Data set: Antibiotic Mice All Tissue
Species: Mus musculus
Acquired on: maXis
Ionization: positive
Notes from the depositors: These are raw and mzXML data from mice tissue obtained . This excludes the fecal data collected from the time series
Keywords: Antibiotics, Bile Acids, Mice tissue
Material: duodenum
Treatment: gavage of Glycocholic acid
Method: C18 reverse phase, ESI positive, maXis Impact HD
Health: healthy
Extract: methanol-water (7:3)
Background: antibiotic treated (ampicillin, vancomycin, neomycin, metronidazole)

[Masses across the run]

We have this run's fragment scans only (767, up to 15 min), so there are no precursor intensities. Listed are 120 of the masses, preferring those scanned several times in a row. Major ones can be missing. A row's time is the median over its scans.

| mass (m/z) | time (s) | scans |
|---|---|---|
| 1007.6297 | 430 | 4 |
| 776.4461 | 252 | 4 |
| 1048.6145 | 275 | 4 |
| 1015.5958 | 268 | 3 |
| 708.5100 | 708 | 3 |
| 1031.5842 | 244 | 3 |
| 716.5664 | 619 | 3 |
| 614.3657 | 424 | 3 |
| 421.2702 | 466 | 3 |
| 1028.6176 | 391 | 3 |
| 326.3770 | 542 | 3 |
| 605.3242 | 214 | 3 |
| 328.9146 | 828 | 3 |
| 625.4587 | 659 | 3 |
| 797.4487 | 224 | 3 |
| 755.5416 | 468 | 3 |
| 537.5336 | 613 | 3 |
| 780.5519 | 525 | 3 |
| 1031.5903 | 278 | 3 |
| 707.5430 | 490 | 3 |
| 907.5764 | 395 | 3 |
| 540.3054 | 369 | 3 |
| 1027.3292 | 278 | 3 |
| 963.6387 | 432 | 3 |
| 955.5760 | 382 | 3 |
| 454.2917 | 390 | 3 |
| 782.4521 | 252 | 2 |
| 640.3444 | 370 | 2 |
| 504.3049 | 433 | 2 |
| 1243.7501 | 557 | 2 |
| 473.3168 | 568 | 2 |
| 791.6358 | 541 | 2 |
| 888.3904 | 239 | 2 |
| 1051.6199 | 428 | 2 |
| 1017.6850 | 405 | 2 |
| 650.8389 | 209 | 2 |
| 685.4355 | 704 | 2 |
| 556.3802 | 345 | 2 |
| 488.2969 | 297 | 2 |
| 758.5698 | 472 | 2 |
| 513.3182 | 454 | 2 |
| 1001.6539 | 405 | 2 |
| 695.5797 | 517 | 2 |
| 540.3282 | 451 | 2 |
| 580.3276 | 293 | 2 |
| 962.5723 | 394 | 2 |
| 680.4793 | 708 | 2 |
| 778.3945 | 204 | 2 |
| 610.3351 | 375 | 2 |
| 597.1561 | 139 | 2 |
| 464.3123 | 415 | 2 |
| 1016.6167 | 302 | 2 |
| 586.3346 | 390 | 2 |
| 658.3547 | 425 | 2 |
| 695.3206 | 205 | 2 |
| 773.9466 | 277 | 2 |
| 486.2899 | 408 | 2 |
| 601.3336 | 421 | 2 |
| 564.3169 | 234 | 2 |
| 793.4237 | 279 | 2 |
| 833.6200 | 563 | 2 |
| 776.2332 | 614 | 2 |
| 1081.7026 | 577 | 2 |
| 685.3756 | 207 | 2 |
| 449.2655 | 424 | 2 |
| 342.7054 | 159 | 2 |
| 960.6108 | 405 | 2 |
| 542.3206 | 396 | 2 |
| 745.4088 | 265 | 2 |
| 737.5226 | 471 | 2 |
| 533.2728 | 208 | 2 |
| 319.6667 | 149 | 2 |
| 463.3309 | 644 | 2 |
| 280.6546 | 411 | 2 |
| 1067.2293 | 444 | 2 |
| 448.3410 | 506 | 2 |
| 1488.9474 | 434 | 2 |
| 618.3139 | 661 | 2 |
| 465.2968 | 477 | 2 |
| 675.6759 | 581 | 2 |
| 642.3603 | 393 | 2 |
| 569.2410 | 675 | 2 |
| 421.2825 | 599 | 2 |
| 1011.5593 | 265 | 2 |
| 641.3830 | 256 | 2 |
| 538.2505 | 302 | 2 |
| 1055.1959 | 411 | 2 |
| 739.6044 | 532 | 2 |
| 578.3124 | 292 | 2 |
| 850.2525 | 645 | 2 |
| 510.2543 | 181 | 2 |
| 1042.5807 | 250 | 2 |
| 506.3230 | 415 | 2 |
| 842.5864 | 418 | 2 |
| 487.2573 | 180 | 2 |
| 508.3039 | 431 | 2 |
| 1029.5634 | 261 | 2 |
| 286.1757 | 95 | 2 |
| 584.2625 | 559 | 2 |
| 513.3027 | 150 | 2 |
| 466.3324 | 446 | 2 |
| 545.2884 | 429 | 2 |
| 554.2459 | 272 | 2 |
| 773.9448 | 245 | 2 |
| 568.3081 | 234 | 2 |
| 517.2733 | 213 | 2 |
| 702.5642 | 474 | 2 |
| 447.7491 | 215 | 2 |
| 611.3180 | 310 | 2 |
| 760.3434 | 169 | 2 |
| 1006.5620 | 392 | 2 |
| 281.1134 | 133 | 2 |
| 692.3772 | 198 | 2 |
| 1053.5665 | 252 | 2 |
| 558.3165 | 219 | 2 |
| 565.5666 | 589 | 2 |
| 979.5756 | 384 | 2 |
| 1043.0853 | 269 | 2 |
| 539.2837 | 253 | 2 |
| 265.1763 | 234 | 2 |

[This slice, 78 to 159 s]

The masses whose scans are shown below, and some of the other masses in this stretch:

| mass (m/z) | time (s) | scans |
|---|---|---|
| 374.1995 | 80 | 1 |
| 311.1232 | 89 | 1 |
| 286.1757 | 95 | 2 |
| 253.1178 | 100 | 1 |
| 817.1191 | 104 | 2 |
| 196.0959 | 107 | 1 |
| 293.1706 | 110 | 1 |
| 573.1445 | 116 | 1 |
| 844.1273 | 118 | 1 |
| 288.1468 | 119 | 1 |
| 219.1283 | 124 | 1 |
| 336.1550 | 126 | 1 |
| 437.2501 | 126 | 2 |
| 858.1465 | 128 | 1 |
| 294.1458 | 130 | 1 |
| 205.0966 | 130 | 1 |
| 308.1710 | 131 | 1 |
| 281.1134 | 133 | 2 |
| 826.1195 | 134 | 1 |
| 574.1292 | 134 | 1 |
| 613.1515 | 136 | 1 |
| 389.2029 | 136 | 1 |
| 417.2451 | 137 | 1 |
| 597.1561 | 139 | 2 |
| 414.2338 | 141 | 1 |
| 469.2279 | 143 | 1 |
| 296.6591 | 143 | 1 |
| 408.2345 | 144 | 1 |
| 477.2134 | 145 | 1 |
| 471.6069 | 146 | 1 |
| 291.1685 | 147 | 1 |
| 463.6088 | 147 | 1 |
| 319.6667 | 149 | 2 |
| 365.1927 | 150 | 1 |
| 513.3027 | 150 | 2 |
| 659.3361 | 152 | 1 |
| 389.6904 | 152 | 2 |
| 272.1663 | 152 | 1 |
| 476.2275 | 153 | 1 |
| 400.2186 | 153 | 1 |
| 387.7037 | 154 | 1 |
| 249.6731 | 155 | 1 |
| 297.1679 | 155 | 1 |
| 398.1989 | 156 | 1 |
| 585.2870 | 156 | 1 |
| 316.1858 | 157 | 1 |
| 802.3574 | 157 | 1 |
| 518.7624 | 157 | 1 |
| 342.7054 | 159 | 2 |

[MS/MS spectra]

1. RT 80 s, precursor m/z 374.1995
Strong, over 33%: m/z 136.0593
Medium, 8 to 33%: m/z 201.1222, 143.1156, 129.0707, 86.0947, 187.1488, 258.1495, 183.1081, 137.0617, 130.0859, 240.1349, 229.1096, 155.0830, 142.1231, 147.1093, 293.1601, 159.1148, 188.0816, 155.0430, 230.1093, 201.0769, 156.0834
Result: Fragments with one fitting formula: 142.1231 C8H16NO+.

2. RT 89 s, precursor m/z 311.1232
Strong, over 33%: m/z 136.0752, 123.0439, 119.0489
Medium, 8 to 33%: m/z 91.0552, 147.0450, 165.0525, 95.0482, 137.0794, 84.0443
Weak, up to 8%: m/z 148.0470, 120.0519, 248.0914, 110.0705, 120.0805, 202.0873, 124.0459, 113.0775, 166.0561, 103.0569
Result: Best structure, with high confidence: Glutamyltyrosine, NC(CCC(=O)NC(Cc1ccc(O)cc1)C(=O)O)C(=O)O (C14H18N2O6, [M+H]+). Class: Carboxylic acids and derivatives.
Peaks:
84.0443 C4H6NO+
95.0482 C6H7O+
119.0489 C8H7O+
120.0805 C8H10N+ phenylalanine immonium
123.0439 C7H7O2+
136.0752 C8H10NO+ tyrosine immonium
248.0914 C13H14NO4+ (CH5NO2 lost)
Ranked candidates for C14H18N2O6 [M+H]+:
Glutamyltyrosine, NC(CCC(=O)NC(Cc1ccc(O)cc1)C(=O)O)C(=O)O (90%)
not listed (10%)

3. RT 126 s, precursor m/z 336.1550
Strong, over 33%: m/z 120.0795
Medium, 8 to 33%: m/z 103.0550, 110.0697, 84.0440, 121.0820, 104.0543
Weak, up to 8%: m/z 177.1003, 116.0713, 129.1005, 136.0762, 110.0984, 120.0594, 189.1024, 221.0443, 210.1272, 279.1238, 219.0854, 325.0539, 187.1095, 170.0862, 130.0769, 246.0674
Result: Fragments with one fitting formula: 136.0762 C8H10NO+, 84.0440 C4H6NO+.

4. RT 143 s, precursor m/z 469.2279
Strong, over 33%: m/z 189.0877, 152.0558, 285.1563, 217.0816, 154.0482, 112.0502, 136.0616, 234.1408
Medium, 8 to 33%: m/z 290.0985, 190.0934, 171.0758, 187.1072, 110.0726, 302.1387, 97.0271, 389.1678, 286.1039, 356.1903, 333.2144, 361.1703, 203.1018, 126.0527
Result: Fragments with one fitting formula: 171.0758 C7H11N2O3+.

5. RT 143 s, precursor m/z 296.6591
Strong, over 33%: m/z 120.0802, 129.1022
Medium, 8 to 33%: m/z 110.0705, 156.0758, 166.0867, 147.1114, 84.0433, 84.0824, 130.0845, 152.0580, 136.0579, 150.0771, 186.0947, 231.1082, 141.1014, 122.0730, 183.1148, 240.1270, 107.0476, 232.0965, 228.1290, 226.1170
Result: Not annotated.

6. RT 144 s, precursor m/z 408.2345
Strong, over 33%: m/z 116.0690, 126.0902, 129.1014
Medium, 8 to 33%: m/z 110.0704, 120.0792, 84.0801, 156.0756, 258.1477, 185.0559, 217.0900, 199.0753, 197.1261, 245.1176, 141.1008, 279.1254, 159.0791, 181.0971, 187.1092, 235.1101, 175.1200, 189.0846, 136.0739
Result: Fragments with one fitting formula: 156.0756 C6H10N3O2+, 110.0704 C5H8N3+, 84.0801 C5H10N+. Commonly read as 110.0704 (histidine immonium), 84.0801 (lysine or pipecolate immonium), though other structures fit.

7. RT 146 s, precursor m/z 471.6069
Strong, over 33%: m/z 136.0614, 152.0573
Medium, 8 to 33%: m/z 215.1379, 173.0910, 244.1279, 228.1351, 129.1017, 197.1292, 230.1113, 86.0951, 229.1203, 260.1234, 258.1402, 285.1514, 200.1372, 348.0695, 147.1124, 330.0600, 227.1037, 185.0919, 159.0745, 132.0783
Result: Fragments with one fitting formula: 173.0910 C7H13N2O3+, 147.1124 C6H15N2O2+, 86.0951 C5H12N+. Commonly read as 86.0951 (leucine or isoleucine immonium), though other structures fit.

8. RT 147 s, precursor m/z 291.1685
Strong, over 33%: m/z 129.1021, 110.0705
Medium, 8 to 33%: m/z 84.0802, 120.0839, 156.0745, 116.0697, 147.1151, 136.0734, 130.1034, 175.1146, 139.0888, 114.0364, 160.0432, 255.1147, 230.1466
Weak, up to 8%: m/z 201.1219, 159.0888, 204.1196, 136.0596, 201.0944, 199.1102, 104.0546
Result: Tentative composition C16H23N2O3+. This spectrum alone may not be enough to confirm it.
Peaks:
84.0802 C5H10N+
116.0697 C5H10NO2+
129.1021 C6H13N2O+
199.1102 C14H15O+ (C2H8N2O2 lost)
201.1219 C9H17N2O3+ (C7H6 lost)

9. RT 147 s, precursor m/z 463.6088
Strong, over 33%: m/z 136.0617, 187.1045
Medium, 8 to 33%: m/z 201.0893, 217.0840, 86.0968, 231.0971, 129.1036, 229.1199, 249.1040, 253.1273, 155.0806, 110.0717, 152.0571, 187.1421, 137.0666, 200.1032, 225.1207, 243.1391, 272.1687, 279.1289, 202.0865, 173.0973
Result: Fragments with one fitting formula: 86.0968 C5H12N+. Commonly read as 86.0968 (leucine or isoleucine immonium), though other structures fit.

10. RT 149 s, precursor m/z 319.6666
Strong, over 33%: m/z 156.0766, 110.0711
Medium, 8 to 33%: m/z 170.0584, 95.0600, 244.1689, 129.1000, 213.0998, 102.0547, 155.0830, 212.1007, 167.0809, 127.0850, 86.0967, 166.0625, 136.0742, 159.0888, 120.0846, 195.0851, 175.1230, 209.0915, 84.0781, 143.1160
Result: Fragments with one fitting formula: 102.0547 C4H8NO2+, 95.0600 C5H7N2+, 86.0967 C5H12N+. Commonly read as 86.0967 (leucine or isoleucine immonium), though other structures fit.

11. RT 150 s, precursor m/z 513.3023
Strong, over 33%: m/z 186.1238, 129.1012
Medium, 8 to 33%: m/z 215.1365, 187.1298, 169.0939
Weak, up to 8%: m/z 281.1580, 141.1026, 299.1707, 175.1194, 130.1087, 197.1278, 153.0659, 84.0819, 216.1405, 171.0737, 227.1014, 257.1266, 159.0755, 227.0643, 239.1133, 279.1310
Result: Ion C23H41N6O7+, likely [M+H]+ of C23H40N6O7; structure open.
Peaks:
129.1012 C6H13N2O+
141.1026 C7H13N2O+
153.0659 C7H9N2O2+
159.0755 C6H11N2O3+
175.1194 C6H15N4O2+
186.1238 C8H16N3O2+
197.1278 C10H17N2O2+
227.1014 C10H15N2O4+
281.1580 C12H25O7+
299.1707 C13H23N4O4+
Ranked candidates for C23H40N6O7 [M+H]+:
CC(=O)NC(C)C(=O)NCC(=O)NC(CCCCN)C(=O)N1CCCC1C(=O)NC(C(=O)O)C(C)C (in silico) (13%)
not listed (87%)

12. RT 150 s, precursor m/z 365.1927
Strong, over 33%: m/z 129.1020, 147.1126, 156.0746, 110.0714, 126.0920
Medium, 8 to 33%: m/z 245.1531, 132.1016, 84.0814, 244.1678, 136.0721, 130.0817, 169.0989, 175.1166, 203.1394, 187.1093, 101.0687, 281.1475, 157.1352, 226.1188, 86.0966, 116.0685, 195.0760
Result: Precursor loses C6H10O5 to 203.1394. Fragments with one fitting formula: 126.0920 C7H12NO+, 86.0966 C5H12N+, 84.0814 C5H10N+. Commonly read as 86.0966 (leucine or isoleucine immonium), 84.0814 (lysine or pipecolate immonium), though other structures fit.

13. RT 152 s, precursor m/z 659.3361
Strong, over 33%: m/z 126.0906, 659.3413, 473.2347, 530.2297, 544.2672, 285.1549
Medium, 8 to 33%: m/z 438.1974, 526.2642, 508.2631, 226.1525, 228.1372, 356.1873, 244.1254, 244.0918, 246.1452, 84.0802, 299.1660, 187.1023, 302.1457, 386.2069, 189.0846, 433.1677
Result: Tentative composition C27H47N8O11+. This spectrum alone may not be enough to confirm it.
Peaks:
84.0802 C5H10N+
126.0906 C7H12NO+
226.1525 C9H18N6O+•
228.1372 C15H18NO+
244.0918 C9H14N3O5+
244.1254 C5H18N5O6+
299.1660 C8H23N6O6+
302.1457 C11H20N5O5+
386.2069 C21H28N3O4+
530.2297 C23H36N3O11+
659.3413 C27H47N8O11+ (precursor)

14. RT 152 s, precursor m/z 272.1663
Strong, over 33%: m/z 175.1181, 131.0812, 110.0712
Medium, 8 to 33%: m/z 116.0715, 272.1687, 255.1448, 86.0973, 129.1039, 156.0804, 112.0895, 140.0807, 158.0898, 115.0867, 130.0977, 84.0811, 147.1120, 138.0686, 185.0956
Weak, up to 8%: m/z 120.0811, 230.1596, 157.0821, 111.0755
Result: Fragments with one fitting formula: 120.0811 C8H10N+, 84.0811 C5H10N+.

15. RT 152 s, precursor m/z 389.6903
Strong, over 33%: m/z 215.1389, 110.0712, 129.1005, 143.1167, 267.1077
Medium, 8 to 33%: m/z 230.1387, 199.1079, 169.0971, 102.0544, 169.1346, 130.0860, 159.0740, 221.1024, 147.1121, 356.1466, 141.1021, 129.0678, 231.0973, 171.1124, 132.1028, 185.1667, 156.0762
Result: Fragments with one fitting formula: 147.1121 C6H15N2O2+, 102.0544 C4H8NO2+.

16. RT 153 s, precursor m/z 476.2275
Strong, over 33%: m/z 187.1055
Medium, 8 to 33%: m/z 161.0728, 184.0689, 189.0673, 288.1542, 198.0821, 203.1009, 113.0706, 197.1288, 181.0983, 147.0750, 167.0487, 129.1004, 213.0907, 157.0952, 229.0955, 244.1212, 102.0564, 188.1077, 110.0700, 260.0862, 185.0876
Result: Fragments with one fitting formula: 147.0750 C5H11N2O3+, 113.0706 C5H9N2O+.

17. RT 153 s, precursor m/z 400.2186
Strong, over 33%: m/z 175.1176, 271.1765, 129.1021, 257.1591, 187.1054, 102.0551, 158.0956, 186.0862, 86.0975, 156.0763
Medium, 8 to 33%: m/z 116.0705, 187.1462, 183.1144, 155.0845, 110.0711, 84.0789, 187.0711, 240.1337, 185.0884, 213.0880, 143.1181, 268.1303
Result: Precursor loses C5H7NO3 to 271.1765. Fragments with one fitting formula: 158.0956 C11H12N+, 155.0845 C12H11+, 143.1181 C7H15N2O+, 116.0705 C5H10NO2+, 102.0551 C4H8NO2+.

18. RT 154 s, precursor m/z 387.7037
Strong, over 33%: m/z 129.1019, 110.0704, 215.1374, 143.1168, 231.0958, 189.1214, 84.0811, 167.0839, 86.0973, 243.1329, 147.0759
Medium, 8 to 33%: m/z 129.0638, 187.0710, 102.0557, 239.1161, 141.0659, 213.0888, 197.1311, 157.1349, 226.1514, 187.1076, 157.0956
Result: Fragments with one fitting formula: 147.0759 C5H11N2O3+, 110.0704 C5H8N3+, 102.0557 C4H8NO2+, 84.0811 C5H10N+. Commonly read as 110.0704 (histidine immonium), 84.0811 (lysine or pipecolate immonium), though other structures fit.

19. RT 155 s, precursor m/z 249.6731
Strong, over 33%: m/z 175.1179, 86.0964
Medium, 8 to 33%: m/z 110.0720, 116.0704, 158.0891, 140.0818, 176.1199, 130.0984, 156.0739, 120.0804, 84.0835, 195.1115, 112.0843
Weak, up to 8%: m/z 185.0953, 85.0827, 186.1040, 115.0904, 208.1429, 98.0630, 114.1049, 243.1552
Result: Unknown.

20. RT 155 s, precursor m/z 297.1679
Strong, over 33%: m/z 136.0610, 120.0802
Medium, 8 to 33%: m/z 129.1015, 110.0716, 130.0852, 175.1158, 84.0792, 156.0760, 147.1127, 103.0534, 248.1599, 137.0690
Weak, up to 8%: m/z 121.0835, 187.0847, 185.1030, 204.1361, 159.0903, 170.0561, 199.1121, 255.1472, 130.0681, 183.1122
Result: Fragments with one fitting formula: 156.0760 C6H10N3O2+, 120.0802 C8H10N+, 103.0534 C8H7+. Commonly read as 120.0802 (phenylalanine immonium), though other structures fit.

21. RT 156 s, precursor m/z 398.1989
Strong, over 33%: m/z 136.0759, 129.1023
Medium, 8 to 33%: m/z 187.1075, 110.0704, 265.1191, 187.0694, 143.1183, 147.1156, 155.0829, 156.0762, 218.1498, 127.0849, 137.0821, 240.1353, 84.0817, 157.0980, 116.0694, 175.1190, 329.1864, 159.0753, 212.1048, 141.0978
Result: Fragments with one fitting formula: 159.0753 C6H11N2O3+, 143.1183 C7H15N2O+, 136.0759 C8H10NO+, 129.1023 C6H13N2O+, 116.0694 C5H10NO2+, 110.0704 C5H8N3+. Commonly read as 136.0759 (tyrosine immonium), 110.0704 (histidine immonium), though other structures fit.

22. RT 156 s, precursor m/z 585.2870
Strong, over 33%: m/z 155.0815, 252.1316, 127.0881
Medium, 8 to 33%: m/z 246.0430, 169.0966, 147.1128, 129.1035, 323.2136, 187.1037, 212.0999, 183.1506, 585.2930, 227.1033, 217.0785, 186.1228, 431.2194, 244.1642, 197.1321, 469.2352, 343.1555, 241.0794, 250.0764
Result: Tentative composition C25H41N6O10+. A better scan would help confirm this.
Peaks:
147.1128 C6H15N2O2+
155.0815 C7H11N2O2+
169.0966 C8H13N2O2+
186.1228 C8H16N3O2+
197.1321 C15H17+
244.1642 C11H22N3O3+
250.0764 C6H12N5O6+
343.1555 C9H23N6O8+
585.2930 C25H41N6O10+ (precursor)
Ranked candidates for C25H40N6O10 [M+H]+:
CC(C)C(NC(=O)C1CCCN1C(=O)C1CCCN1C(=O)CN)C(=O)NC(CO)C(=O)NC(CCC(=O)O)C(=O)O (in silico) (12%)
not listed (88%)

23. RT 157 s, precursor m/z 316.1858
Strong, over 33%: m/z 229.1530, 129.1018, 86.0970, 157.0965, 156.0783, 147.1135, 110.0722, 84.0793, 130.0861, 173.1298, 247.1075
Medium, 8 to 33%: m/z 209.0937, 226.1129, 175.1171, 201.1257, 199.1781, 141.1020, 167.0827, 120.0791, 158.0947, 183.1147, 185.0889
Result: Ion C14H26N3O5+, likely [M+H]+ of C14H25N3O5; structure open.
Peaks:
86.0970 C5H12N+
129.1018 C6H13N2O+
130.0861 C6H12NO2+
141.1020 C7H13N2O+
157.0965 C7H13N2O2+
201.1257 C12H15N3+•
229.1530 C11H21N2O3+ (C3H5NO2 lost)

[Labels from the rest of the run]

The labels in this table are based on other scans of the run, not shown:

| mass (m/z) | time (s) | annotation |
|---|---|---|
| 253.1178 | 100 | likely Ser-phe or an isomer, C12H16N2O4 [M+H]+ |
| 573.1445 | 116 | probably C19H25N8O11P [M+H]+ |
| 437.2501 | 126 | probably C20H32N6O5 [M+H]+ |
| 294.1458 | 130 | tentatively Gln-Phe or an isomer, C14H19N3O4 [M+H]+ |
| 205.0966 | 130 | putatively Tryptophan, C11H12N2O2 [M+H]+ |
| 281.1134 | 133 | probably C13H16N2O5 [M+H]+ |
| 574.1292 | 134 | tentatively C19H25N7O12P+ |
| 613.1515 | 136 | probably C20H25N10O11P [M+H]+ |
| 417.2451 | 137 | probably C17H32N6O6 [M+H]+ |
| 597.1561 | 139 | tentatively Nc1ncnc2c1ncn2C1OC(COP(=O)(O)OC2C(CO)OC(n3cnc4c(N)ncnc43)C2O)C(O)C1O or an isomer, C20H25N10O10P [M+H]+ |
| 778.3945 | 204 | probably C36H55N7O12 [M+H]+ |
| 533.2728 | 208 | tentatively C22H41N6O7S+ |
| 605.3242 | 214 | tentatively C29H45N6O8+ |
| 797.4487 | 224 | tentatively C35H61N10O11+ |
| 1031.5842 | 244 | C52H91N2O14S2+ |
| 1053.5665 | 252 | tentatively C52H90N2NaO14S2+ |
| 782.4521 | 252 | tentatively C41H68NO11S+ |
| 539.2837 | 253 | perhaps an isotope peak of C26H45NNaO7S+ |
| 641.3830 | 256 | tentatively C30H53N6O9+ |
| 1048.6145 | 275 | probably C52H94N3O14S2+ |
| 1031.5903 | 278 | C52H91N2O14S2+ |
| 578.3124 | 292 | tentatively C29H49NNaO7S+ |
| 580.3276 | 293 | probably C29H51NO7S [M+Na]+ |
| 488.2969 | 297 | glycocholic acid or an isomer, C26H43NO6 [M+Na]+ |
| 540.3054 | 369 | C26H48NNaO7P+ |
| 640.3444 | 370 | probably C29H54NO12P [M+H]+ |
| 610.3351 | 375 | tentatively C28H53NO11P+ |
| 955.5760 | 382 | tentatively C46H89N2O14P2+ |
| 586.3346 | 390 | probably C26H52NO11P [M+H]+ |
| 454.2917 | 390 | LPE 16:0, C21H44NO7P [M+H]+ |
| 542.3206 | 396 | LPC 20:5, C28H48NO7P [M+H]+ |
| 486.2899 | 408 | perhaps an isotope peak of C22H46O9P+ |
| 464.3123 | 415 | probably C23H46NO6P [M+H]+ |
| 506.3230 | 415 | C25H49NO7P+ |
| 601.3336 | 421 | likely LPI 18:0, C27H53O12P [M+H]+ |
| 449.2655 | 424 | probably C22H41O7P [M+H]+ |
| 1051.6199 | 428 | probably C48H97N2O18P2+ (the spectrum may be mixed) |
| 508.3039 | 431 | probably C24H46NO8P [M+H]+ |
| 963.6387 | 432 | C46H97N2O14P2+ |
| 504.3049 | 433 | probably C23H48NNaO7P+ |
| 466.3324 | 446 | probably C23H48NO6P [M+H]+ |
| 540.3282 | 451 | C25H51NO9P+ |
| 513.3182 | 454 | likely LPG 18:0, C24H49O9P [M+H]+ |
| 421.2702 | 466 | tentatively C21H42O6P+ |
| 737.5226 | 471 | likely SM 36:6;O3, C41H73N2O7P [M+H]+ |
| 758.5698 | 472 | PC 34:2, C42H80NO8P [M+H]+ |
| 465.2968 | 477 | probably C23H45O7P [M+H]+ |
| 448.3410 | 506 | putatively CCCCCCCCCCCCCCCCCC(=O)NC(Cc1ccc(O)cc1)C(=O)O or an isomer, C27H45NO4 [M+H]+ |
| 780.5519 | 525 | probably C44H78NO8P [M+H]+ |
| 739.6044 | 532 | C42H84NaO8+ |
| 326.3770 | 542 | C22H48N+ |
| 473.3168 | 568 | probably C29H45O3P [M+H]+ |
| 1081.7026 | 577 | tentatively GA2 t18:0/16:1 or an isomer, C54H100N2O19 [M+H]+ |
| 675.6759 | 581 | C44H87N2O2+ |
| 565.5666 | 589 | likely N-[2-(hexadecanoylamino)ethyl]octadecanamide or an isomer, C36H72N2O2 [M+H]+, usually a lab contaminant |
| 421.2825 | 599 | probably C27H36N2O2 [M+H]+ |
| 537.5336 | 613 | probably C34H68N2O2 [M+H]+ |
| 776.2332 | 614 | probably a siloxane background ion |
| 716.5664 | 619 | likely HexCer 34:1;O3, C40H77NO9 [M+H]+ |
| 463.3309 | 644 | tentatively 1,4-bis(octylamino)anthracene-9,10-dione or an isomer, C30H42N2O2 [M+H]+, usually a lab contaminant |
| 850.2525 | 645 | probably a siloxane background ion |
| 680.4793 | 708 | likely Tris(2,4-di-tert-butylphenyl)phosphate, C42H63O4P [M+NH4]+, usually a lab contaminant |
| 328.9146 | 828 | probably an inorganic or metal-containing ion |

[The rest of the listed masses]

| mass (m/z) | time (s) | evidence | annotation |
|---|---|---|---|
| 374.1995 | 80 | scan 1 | unknown |
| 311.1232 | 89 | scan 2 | Glutamyltyrosine, C14H18N2O6 [M+H]+ |
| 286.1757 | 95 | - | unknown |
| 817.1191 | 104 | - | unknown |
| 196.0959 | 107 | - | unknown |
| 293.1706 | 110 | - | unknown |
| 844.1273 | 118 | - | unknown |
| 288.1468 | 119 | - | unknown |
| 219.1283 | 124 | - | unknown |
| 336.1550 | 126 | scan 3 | unknown |
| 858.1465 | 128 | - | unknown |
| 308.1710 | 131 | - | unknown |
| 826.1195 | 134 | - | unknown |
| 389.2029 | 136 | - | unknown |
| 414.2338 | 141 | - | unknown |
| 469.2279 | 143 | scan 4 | unknown |
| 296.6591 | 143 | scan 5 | unknown |
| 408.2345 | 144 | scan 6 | unknown |
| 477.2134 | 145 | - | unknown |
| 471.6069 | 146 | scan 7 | unknown |
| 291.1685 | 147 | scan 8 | tentatively C16H23N2O3+ |
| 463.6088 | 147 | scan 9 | unknown |
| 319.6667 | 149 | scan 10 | unknown |
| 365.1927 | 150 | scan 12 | unknown |
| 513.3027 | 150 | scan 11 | probably C23H40N6O7 [M+H]+ |
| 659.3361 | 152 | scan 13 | tentatively C27H47N8O11+ |
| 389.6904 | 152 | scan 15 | unknown |
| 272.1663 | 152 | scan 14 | unknown |
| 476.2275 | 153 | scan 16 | unknown |
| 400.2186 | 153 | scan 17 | unknown |
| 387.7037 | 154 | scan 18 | unknown |
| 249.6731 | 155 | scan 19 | unknown |
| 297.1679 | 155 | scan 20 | unknown |
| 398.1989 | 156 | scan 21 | unknown |
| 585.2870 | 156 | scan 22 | tentatively C25H41N6O10+ |
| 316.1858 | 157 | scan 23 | probably C14H25N3O5 [M+H]+ |
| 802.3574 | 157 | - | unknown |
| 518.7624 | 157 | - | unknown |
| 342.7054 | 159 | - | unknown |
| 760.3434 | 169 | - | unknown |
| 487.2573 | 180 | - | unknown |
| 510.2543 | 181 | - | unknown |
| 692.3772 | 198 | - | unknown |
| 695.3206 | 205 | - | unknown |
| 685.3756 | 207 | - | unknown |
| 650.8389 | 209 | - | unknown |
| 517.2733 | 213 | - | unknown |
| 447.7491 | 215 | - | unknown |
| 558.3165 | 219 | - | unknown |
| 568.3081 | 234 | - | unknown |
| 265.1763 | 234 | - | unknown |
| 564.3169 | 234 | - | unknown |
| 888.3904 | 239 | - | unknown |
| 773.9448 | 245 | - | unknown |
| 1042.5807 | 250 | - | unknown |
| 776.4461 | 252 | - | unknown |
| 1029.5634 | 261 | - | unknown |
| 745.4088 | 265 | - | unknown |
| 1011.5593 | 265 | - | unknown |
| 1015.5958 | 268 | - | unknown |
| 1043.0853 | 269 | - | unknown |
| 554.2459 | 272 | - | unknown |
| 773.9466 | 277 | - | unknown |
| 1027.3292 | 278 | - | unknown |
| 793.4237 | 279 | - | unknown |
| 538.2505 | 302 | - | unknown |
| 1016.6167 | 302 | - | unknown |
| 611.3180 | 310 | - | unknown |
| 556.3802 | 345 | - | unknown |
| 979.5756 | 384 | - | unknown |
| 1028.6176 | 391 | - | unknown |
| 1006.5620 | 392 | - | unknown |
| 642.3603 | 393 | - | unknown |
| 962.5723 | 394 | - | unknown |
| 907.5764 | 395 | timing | probably [2M+H]+ of the molecule that gives 454.2917 (LPE 16:0) |
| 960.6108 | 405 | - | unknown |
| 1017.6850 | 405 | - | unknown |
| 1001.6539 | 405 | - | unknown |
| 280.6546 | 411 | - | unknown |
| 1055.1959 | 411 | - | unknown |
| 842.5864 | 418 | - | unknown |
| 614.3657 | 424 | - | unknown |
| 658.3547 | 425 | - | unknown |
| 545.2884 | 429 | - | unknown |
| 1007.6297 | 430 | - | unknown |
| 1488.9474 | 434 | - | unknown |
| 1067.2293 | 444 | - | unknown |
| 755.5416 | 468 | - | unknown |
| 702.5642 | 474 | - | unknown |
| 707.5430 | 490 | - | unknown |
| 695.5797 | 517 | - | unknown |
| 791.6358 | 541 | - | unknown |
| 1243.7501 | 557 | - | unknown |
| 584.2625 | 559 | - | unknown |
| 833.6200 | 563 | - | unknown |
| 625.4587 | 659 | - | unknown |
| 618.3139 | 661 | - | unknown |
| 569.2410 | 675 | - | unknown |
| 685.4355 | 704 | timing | probably [M+Na]+ of the molecule that gives 680.4793 (likely Tris(2,4-di-tert-butylphenyl)phosphate), usually a lab contaminant |
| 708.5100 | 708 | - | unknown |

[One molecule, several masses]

- At 390 s, 2 masses probably come from one molecule, LPE 16:0 (C21H44NO7P): 454.2917 [M+H]+ and 907.5764 [2M+H]+.
- At 708 s, 2 masses probably come from one molecule, likely Tris(2,4-di-tert-butylphenyl)phosphate (C42H63O4P), usually a lab contaminant: 680.4793 [M+NH4]+ and 685.4355 [M+Na]+.